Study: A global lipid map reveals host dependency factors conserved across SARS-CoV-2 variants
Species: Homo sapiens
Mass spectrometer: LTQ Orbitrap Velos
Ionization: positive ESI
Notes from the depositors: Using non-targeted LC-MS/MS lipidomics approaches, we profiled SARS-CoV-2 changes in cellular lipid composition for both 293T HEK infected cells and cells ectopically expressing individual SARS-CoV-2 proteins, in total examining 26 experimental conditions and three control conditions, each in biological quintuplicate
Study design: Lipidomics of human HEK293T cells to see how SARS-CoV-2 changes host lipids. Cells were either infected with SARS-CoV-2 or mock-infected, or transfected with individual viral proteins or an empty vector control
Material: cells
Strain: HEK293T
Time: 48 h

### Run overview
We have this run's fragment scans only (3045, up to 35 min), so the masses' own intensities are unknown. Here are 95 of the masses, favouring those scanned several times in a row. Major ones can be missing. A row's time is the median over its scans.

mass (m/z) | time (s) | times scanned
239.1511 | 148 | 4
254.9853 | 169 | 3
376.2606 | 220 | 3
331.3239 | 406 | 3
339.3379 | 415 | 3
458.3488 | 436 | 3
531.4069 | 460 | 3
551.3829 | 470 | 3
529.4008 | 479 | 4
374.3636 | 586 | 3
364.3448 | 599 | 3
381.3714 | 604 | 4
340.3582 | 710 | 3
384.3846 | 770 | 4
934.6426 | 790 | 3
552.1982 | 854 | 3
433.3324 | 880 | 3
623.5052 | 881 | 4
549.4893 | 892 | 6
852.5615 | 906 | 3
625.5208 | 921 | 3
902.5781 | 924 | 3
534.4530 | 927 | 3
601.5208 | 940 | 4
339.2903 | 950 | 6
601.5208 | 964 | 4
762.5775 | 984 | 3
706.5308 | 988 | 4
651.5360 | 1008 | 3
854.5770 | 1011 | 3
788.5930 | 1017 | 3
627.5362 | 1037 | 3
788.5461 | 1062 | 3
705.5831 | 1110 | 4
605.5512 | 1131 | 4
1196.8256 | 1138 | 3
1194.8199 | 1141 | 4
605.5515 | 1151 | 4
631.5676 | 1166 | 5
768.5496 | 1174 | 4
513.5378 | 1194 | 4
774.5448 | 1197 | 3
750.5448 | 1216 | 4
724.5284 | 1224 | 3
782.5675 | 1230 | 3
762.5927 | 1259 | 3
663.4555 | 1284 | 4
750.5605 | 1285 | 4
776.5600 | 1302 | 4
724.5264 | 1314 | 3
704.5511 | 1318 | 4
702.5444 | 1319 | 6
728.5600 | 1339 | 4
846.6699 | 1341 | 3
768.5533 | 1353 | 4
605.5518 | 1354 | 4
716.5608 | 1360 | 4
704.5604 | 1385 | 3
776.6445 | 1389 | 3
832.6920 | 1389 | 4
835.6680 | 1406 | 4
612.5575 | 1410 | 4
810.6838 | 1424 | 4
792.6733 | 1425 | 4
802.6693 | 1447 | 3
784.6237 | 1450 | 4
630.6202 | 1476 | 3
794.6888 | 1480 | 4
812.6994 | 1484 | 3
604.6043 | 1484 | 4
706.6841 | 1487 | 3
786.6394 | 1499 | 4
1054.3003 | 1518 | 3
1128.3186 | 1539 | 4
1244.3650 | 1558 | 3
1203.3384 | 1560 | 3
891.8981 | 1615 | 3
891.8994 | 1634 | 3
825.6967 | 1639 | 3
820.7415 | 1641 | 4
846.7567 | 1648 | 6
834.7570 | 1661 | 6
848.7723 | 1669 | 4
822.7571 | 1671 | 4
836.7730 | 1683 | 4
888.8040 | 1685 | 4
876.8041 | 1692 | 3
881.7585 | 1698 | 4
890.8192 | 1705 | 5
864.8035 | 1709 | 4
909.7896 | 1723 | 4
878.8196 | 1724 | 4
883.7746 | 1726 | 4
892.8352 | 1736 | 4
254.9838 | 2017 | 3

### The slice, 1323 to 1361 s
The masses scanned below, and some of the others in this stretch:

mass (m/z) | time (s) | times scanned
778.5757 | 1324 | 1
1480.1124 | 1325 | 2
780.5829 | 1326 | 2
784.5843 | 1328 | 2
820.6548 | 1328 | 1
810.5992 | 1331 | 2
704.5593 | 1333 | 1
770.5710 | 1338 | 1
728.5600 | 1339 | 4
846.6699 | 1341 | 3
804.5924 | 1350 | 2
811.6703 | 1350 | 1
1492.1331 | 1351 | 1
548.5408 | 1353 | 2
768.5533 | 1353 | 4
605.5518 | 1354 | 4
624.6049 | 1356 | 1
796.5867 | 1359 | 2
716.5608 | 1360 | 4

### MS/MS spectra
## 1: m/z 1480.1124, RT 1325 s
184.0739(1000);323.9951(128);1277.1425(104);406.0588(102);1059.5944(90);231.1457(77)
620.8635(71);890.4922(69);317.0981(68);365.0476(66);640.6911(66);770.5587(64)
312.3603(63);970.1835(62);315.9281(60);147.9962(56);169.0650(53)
Ion formula probably C84H157N2O14P2+.
Peak assignments:
184.0739 C5H15NO4P+

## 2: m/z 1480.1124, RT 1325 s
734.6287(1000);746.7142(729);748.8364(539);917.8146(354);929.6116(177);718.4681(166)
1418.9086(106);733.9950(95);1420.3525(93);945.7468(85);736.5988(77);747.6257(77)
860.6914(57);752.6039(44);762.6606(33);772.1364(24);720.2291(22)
Ion formula probably C84H157N2O14P2+. This ion alone may not settle the call. Much of the strong signal is not assigned to this ion.

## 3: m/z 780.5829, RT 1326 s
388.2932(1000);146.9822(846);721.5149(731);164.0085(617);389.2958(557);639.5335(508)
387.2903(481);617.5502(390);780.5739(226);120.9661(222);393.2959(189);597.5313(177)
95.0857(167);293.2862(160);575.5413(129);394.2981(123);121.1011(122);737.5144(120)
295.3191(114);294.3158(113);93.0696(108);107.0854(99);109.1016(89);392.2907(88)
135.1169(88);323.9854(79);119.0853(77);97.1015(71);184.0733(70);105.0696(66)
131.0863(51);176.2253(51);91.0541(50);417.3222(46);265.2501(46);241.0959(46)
Small ions: 135.1169 C10H15+, 131.0863 C10H11+, 121.1011 C9H13+, 109.1016 C8H13+, 107.0854 C8H11+, 97.1015 C7H13+, 95.0857 C7H11+, 93.0696 C7H9+, 91.0541 C7H7+.

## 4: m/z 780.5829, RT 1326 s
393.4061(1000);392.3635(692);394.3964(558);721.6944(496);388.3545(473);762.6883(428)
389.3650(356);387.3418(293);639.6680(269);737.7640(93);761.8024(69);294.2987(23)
Ion formula probably C45H81NO7P+. The selected precursor is its M+2 isotope peak.

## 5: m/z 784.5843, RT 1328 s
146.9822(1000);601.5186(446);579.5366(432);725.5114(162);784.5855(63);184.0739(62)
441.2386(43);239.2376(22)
Ion formula probably C42H84NNaO8P+. Likely class: Glycerophospholipids.
Peak assignments:
784.5855 C42H84NNaO8P+ (precursor)
725.5114 C39H75NaO8P+ loss of C3H9N
579.5366 C37H71O4+
441.2386 C21H39NaO6P+
146.9822 C2H5NaO4P+

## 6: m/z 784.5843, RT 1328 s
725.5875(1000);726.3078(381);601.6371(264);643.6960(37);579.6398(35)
Ion formula probably C42H84NNaO8P+. This scan alone may not settle the call.

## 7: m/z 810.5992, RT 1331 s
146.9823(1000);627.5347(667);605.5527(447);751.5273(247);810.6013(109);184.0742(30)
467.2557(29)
The ion is C44H86NNaO8P+. This scan alone may not settle the call.
Peak assignments:
810.6013 C44H86NNaO8P+ (precursor)
751.5273 C41H77NaO8P+ loss of C3H9N
605.5527 C39H73O4+
146.9823 C2H5NaO4P+

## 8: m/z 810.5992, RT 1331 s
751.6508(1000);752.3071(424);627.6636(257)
The ion is C44H86NNaO8P+. This scan alone may not settle the call. Much of the strong signal is not assigned to this ion.

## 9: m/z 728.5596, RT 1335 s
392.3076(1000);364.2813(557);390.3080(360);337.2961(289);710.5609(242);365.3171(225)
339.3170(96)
Ion formula probably C41H79NO7P+. This scan alone may not settle the call.

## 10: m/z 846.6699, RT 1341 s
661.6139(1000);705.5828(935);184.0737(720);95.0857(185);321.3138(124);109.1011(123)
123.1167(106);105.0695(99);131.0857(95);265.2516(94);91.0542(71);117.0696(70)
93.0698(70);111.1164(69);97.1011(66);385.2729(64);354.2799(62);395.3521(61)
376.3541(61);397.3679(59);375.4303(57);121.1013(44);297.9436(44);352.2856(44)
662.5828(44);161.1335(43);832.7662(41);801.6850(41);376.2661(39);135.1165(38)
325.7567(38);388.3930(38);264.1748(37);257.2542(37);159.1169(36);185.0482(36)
Small ions: 131.0857 C10H11+, 123.1167 C9H15+, 117.0696 C9H9+, 109.1011 C8H13+, 97.1011 C7H13+, 95.0857 C7H11+, 93.0698 C7H9+, 91.0542 C7H7+.

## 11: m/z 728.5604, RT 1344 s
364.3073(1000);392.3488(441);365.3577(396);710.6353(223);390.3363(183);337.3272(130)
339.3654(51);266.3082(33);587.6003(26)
Ion formula probably C41H79NO7P+. This scan alone may not settle the call.

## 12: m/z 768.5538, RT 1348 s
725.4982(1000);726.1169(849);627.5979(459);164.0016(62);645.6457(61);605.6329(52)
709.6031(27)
The ion is C41H80NNaO8P+. This scan alone may not settle the call.

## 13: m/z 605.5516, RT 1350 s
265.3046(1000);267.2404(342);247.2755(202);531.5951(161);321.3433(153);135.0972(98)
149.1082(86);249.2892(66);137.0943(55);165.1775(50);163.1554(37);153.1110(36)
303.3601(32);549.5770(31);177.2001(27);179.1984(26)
Ion formula probably C39H73O4+. This scan alone may not settle the call. Much of the strong signal is not assigned to this ion.

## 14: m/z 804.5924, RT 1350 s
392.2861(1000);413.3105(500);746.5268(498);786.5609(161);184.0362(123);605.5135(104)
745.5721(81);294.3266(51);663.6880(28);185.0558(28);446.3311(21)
Ion formula probably C47H83NO7P+. This scan alone may not settle the call.
Peak assignments:
786.5609 C47H79O7P+•
746.5268 C44H75O7P+•

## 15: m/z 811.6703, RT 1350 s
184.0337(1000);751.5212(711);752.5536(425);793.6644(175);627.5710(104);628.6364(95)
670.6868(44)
Ion formula probably C47H92N2O6P+. Much of the strong signal is not assigned to this ion.

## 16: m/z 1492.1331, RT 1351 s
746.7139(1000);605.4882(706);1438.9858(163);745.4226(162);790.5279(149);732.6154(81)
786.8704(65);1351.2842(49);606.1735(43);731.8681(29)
Ion formula probably C82H161N2O16P2+. This ion alone may not settle the call. Much of the strong signal is not assigned to this ion.

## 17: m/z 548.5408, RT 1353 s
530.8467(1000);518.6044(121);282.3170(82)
The ion is C36H70NO2+. This scan alone may not settle the call. Much of the strong signal is not assigned to this ion.

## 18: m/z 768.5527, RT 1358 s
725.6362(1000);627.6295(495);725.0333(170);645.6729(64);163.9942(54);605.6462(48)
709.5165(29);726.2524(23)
The ion is C41H80NNaO8P+. This scan alone may not settle the call. Much of the strong signal is not assigned to this ion.

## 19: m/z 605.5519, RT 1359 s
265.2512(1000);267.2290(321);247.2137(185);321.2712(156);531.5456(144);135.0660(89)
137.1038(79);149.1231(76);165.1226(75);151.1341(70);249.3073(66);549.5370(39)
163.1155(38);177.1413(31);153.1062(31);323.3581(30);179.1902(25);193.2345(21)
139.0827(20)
Ion formula probably C39H73O4+. This scan alone may not settle the call.

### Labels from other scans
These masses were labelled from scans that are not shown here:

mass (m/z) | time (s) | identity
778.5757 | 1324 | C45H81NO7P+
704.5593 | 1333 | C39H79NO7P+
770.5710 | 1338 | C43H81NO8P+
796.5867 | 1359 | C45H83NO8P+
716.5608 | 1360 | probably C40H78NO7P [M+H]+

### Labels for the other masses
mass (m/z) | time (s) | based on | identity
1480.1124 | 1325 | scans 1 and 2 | tentatively C84H157N2O14P2+
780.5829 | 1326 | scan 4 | perhaps an isotope peak of C45H81NO7P+
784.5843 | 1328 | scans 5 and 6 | tentatively C42H84NNaO8P+
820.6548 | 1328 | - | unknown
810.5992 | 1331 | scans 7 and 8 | probably C44H86NNaO8P+
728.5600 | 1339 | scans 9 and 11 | tentatively C41H79NO7P+
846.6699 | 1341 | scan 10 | unknown
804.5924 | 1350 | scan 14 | tentatively C47H83NO7P+
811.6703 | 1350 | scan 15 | tentatively C47H92N2O6P+ (the spectrum may be mixed)
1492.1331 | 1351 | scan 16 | tentatively C82H161N2O16P2+ (the spectrum may be mixed)
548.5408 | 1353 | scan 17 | probably C36H70NO2+ (the spectrum may be mixed)
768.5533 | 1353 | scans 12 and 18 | probably C41H80NNaO8P+
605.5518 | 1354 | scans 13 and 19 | tentatively C39H73O4+ (the spectrum may be mixed)
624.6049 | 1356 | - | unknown